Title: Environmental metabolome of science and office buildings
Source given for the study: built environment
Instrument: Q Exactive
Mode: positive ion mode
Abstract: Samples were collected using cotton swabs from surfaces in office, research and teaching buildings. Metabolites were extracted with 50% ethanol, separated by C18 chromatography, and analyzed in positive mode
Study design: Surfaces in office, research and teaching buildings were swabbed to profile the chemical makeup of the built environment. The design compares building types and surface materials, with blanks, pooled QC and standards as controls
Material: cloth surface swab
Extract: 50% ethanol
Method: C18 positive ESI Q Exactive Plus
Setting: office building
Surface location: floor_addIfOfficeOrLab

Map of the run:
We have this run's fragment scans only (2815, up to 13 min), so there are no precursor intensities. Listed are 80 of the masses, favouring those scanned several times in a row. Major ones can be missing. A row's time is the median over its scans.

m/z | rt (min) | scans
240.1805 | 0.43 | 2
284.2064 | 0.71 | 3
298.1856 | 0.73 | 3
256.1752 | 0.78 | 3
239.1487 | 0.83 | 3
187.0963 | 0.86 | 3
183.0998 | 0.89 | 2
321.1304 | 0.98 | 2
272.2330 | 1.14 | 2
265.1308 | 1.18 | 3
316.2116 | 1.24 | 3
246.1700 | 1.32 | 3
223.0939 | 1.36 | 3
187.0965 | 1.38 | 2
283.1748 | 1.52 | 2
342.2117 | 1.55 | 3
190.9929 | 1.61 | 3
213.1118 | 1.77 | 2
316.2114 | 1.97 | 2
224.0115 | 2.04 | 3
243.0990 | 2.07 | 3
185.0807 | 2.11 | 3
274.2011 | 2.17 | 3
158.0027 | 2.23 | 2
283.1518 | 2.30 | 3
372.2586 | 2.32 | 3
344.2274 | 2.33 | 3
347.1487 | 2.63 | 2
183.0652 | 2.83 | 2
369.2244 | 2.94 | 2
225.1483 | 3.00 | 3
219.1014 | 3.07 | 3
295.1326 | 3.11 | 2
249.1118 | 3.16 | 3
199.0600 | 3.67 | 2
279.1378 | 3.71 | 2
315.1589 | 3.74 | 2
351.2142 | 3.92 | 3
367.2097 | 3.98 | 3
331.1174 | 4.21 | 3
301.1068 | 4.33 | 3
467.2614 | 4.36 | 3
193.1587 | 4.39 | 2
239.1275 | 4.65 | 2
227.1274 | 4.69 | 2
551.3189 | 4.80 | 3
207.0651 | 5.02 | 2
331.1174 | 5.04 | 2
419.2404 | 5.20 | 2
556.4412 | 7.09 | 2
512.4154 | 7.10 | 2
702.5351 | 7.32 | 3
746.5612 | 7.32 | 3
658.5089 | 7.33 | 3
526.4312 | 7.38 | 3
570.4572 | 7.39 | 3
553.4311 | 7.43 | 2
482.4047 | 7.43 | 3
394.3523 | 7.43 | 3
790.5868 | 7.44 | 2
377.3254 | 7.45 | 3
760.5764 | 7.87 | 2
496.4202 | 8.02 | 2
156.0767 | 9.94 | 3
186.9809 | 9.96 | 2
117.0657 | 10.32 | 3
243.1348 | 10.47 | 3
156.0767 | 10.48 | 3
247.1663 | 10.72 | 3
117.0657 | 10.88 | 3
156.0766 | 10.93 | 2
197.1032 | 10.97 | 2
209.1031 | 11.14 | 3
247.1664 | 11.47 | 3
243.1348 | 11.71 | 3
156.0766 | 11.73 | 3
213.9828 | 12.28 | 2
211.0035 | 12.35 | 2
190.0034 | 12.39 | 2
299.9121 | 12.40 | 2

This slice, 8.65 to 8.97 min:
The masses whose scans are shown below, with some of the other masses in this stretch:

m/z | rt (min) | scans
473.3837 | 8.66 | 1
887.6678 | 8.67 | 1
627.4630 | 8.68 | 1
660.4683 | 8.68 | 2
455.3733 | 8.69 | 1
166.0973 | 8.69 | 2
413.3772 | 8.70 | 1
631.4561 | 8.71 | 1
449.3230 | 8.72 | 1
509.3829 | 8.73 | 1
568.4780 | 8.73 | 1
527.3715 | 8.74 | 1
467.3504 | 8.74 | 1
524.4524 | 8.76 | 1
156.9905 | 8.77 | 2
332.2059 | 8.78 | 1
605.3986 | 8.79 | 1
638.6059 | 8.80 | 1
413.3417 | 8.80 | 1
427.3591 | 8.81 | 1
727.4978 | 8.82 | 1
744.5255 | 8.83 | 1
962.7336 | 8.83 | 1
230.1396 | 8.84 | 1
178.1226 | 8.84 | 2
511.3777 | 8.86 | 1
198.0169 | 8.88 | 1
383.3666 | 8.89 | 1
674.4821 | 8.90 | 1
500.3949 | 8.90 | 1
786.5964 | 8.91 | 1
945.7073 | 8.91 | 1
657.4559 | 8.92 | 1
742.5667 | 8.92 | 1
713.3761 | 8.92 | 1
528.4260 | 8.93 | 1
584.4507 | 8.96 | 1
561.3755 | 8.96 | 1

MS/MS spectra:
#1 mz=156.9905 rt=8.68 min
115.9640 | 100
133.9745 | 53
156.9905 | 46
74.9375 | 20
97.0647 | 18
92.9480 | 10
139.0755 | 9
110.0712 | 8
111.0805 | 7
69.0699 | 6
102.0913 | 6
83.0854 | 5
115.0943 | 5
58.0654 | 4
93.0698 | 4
Likely inorganic or metal-containing ion. This scan alone may not settle the call. (p = 0.78)

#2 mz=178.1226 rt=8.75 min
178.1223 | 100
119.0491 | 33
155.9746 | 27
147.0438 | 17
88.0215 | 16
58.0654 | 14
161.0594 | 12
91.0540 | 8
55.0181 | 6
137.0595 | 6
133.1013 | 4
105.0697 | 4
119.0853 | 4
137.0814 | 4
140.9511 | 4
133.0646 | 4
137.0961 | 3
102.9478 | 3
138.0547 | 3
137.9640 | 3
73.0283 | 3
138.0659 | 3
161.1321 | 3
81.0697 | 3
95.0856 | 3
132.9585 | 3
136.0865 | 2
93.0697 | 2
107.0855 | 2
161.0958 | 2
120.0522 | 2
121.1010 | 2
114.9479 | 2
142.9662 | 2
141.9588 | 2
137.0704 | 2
The ion is C11H16NO+.

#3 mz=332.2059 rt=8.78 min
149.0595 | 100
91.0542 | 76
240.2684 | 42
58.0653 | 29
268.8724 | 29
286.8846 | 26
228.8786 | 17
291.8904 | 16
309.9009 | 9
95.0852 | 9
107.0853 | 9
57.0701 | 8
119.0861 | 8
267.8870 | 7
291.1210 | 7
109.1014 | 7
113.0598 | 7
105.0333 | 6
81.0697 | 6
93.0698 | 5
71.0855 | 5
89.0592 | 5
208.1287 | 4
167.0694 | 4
Ion formula probably C16H30NO6+. This spectrum alone may not be enough to confirm it. (p = 0.64).
Assigned peaks:
  57.0701 C4H9+
  58.0653 C3H8N+
  71.0855 C5H11+
  81.0697 C6H9+
  89.0592 C4H9O2+
  91.0542 C7H7+
  93.0698 C7H9+
  95.0852 C7H11+
  105.0333 C7H5O+
  107.0853 C8H11+
  109.1014 C8H13+
  113.0598 C6H9O2+
  119.0861 C9H11+
  149.0595 C9H9O2+
  167.0694 C9H11O3+

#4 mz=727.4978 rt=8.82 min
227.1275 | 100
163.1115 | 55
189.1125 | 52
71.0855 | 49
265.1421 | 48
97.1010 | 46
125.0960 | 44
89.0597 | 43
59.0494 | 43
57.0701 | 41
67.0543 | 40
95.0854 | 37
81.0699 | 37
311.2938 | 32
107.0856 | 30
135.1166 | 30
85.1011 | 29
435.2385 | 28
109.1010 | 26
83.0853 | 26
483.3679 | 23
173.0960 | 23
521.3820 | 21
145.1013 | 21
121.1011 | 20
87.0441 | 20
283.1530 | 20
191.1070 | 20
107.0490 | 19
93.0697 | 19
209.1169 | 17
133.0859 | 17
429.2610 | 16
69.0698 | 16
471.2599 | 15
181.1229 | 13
Ion formula probably C40H71O11+. (p = 0.59).
Assigned peaks:
  57.0701 C4H9+
  59.0494 C3H7O+
  67.0543 C5H7+
  69.0698 C5H9+
  71.0855 C5H11+
  81.0699 C6H9+
  83.0853 C6H11+
  85.1011 C6H13+
  87.0441 C4H7O2+
  93.0697 C7H9+
  95.0854 C7H11+
  97.1010 C7H13+
  107.0490 C7H7O+
  107.0856 C8H11+
  109.1010 C8H13+
  121.1011 C9H13+
  125.0960 C8H13O+
  135.1166 C10H15+
  145.1013 C11H13+
  163.1115 C11H15O+
  173.0960 C12H13O+
  181.1229 C11H17O2+
  189.1125 C9H17O4+
  191.1070 C12H15O2+
  209.1169 C12H17O3+
  227.1275 C12H19O4+
  283.1530 C15H23O5+
  311.2938 C20H39O2+
  471.2599 C24H39O9+
  483.3679 C28H51O6+
  521.3820 C31H53O6+

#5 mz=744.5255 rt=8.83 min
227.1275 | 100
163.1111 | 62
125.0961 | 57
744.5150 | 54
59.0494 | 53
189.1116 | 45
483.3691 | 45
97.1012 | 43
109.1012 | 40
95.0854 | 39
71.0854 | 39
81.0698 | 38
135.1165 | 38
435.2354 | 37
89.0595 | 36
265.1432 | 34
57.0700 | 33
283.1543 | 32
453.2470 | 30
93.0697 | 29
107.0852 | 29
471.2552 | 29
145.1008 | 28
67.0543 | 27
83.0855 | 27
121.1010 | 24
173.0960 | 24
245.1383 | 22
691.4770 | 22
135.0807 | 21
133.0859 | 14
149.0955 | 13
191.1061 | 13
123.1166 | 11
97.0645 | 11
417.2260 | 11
Ion formula probably C40H74NO11+.
Assigned peaks:
  57.0700 C4H9+
  59.0494 C3H7O+
  67.0543 C5H7+
  71.0854 C5H11+
  81.0698 C6H9+
  83.0855 C6H11+
  93.0697 C7H9+
  95.0854 C7H11+
  97.0645 C6H9O+
  97.1012 C7H13+
  107.0852 C8H11+
  109.1012 C8H13+
  121.1010 C9H13+
  123.1166 C9H15+
  125.0961 C8H13O+
  135.0807 C9H11O+
  135.1165 C10H15+
  145.1008 C11H13+
  149.0955 C10H13O+
  163.1111 C11H15O+
  173.0960 C12H13O+
  189.1116 C9H17O4+
  191.1061 C12H15O2+
  227.1275 C12H19O4+
  245.1383 C12H21O5+
  265.1432 C15H21O4+
  283.1543 C15H23O5+
  483.3691 C28H51O6+
  691.4770 C40H67O9+ loss of 2 H2O + NH3

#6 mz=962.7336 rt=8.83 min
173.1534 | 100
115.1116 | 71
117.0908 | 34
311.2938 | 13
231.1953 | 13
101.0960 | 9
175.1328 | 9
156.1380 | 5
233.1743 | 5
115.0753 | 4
Ion formula probably C49H104NO16+. (p = 0.50).
Chance of each structure for C49H100O16 [M+NH4]+:
  CCCCOCC(C)OCC(C)OCC(C)OCC(C)OCC(C)OCC(C)OCC(C)OCC(C)OCC(C)OCC(C)OCC(C)OCC(C)OCC(C)OCC(C)OCC(C)O (in silico) 13%
  not listed 87%
Assigned peaks:
  101.0960 C6H13O+
  115.0753 C6H11O2+
  115.1116 C7H15O+
  117.0908 C6H13O2+
  156.1380 C9H18NO+
  173.1534 C10H21O2+
  175.1328 C9H19O3+
  231.1953 C13H27O3+
  233.1743 C12H25O4+
  311.2938 C20H39O2+

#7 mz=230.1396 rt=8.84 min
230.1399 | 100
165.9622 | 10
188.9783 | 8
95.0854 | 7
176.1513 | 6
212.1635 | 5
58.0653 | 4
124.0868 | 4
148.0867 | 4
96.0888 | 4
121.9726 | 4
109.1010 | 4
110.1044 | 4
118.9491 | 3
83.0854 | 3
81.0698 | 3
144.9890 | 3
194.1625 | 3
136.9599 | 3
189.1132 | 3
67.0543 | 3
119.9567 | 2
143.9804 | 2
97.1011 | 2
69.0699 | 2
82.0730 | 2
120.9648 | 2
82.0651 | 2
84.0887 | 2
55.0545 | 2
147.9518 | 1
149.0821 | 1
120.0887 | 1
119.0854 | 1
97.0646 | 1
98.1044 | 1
The ion is C12H16N5+. This scan alone may not settle the call.

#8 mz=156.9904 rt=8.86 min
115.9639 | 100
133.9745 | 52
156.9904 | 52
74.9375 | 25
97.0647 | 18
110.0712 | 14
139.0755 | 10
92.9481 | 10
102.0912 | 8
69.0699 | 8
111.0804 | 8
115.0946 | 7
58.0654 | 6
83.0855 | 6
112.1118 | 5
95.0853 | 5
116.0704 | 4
Likely inorganic or metal-containing ion. This scan alone may not settle the call. (p = 0.78)

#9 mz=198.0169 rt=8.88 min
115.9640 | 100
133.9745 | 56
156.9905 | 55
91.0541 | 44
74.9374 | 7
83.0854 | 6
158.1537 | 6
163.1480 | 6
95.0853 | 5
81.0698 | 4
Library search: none. Formula: undetermined.

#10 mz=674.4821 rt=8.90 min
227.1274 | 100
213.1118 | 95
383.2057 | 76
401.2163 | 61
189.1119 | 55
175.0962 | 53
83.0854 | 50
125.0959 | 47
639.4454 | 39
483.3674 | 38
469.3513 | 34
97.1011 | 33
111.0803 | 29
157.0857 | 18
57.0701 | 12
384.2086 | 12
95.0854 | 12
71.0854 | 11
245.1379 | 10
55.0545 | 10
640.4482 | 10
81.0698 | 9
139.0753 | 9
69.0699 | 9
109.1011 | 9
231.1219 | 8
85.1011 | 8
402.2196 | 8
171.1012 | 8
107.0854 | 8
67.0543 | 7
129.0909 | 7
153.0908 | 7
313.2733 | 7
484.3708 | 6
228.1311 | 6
Ion formula probably C36H68NO10+.
Assigned peaks:
  55.0545 C4H7+
  57.0701 C4H9+
  67.0543 C5H7+
  69.0699 C5H9+
  71.0854 C5H11+
  81.0698 C6H9+
  83.0854 C6H11+
  85.1011 C6H13+
  95.0854 C7H11+
  97.1011 C7H13+
  107.0854 C8H11+
  109.1011 C8H13+
  111.0803 C7H11O+
  125.0959 C8H13O+
  129.0909 C7H13O2+
  139.0753 C8H11O2+
  153.0908 C9H13O2+
  157.0857 C8H13O3+
  171.1012 C9H15O3+
  175.0962 C8H15O4+
  189.1119 C9H17O4+
  213.1118 C11H17O4+
  227.1274 C12H19O4+
  231.1219 C11H19O5+
  245.1379 C12H21O5+
  313.2733 C19H37O3+
  401.2163 C20H33O8+
  469.3513 C27H49O6+
  483.3674 C28H51O6+
  639.4454 C36H63O9+ loss of H2O + NH3

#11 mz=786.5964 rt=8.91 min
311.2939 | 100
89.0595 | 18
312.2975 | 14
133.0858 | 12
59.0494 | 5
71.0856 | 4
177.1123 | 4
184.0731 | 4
Tentatively CCCCCCCCCCCCCCCCCC(=O)OCCOCCOCCOCCOCCOCCOCCOCCOCCOCCOCCO or a related isomer (C40H80O13, [M+NH4]+). (p = 0.67). Class: Fatty Acyls.
Assigned peaks:
  59.0494 C3H7O+
  71.0856 C5H11+
  89.0595 C4H9O2+
  133.0858 C6H13O3+
  177.1123 C8H17O4+
  311.2939 C20H39O2+

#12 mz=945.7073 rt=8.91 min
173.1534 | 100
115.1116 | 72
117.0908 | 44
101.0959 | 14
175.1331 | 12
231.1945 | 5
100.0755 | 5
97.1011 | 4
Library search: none. Formula: undetermined. Fragments with one fitting formula: 173.1534 C10H21O2+, 117.0908 C6H13O2+, 115.1116 C7H15O+, 101.0959 C6H13O+.

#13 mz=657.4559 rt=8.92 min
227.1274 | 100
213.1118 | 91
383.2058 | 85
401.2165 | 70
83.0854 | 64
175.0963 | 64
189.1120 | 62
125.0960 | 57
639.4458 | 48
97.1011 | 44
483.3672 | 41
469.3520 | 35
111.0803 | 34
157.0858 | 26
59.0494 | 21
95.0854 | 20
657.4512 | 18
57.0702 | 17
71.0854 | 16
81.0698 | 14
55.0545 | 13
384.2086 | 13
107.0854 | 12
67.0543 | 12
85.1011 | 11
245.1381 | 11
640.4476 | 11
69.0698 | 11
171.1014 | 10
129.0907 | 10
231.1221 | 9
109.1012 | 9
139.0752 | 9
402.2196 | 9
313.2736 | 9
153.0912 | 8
Ion formula probably C36H65O10+.
Assigned peaks:
  55.0545 C4H7+
  57.0702 C4H9+
  59.0494 C3H7O+
  67.0543 C5H7+
  69.0698 C5H9+
  71.0854 C5H11+
  81.0698 C6H9+
  83.0854 C6H11+
  85.1011 C6H13+
  95.0854 C7H11+
  97.1011 C7H13+
  107.0854 C8H11+
  109.1012 C8H13+
  111.0803 C7H11O+
  125.0960 C8H13O+
  129.0907 C7H13O2+
  139.0752 C8H11O2+
  153.0912 C9H13O2+
  157.0858 C8H13O3+
  171.1014 C9H15O3+
  175.0963 C8H15O4+
  189.1120 C9H17O4+
  213.1118 C11H17O4+
  227.1274 C12H19O4+
  231.1221 C11H19O5+
  245.1381 C12H21O5+
  313.2736 C19H37O3+
  383.2058 C20H31O7+
  401.2165 C20H33O8+
  469.3520 C27H49O6+
  483.3672 C28H51O6+
  639.4458 C36H63O9+ loss of H2O
  657.4512 C36H65O10+ precursor

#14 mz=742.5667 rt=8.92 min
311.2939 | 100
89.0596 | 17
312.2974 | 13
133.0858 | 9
Tentatively CCCCCCCCCCCCCCCCCC(=O)OCCOCCOCCOCCOCCOCCOCCOCCOCCOCCO or a related isomer (C38H76O12, [M+NH4]+). (p = 0.68). Class: Fatty Acyls.
Assigned peaks:
  89.0596 C4H9O2+
  133.0858 C6H13O3+
  311.2939 C20H39O2+

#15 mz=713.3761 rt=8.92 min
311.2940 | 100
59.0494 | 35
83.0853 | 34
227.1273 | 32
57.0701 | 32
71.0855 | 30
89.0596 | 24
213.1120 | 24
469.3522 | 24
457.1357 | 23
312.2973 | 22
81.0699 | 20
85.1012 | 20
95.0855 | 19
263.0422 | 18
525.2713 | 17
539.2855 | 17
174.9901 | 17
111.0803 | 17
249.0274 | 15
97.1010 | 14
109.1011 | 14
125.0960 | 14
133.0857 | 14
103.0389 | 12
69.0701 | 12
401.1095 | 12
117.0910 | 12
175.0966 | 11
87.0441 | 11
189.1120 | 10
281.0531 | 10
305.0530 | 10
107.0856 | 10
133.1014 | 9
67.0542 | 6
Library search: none. Formula: undetermined. Fragments with one fitting formula: 133.1014 C10H13+, 133.0857 C6H13O3+, 125.0960 C8H13O+, 117.0910 C6H13O2+, 111.0803 C7H11O+, 109.1011 C8H13+, 107.0856 C8H11+, 103.0389 C4H7O3+, 97.1010 C7H13+, 95.0855 C7H11+, 89.0596 C4H9O2+, 87.0441 C4H7O2+, 85.1012 C6H13+, 83.0853 C6H11+, 81.0699 C6H9+, 71.0855 C5H11+, 69.0701 C5H9+, 67.0542 C5H7+, 59.0494 C3H7O+, 57.0701 C4H9+. Possible markers: 89.0596 (polyethylene glycol unit).

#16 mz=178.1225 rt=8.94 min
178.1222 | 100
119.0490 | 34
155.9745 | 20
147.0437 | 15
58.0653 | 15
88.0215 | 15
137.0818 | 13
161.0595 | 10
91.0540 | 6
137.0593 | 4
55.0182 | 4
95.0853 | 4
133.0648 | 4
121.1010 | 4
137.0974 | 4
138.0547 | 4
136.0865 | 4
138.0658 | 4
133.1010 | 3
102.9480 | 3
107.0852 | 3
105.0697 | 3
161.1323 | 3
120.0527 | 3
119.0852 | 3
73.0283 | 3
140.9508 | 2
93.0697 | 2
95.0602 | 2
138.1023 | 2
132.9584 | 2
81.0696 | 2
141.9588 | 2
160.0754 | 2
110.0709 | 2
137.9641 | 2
The ion is C11H16NO+.

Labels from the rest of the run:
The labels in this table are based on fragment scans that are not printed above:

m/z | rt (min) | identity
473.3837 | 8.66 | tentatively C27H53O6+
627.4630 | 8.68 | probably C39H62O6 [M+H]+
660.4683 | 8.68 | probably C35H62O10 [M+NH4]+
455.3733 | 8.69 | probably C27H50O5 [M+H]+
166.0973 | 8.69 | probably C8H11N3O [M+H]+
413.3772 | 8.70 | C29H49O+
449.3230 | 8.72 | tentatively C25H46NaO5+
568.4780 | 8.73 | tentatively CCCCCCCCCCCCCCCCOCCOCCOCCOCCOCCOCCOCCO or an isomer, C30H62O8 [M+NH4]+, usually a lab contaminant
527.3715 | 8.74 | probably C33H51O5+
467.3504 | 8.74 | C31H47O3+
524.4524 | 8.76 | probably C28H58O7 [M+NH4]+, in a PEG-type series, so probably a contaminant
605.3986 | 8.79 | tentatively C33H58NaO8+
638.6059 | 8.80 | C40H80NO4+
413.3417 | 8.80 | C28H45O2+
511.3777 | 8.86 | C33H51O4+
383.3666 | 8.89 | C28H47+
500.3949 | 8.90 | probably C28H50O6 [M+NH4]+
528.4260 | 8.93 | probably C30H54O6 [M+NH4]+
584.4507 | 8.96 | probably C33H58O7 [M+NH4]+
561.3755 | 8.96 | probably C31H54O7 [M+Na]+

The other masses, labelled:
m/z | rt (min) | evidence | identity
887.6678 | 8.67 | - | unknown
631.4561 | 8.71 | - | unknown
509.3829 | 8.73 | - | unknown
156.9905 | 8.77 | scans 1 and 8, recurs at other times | probably an inorganic or metal-containing ion (perhaps background, or a peak's tail)
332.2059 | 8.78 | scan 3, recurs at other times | tentatively C16H30NO6+ (perhaps background, or a peak's tail)
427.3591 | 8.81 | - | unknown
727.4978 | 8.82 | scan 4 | tentatively C40H71O11+
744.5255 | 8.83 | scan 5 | tentatively C40H74NO11+
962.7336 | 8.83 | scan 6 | tentatively C49H104NO16+
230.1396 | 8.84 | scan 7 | probably C12H16N5+
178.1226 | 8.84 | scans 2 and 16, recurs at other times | probably C11H16NO+ (perhaps background, or a peak's tail)
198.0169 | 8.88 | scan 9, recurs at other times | unknown (perhaps background, or a peak's tail)
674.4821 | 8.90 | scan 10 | tentatively C36H68NO10+
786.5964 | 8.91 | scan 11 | tentatively CCCCCCCCCCCCCCCCCC(=O)OCCOCCOCCOCCOCCOCCOCCOCCOCCOCCOCCO or an isomer, C40H80O13 [M+NH4]+, usually a lab contaminant
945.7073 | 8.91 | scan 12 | unknown
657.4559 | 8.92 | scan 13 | tentatively C36H65O10+
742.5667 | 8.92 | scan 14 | tentatively CCCCCCCCCCCCCCCCCC(=O)OCCOCCOCCOCCOCCOCCOCCOCCOCCOCCO or an isomer, C38H76O12 [M+NH4]+, usually a lab contaminant
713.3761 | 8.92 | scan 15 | unknown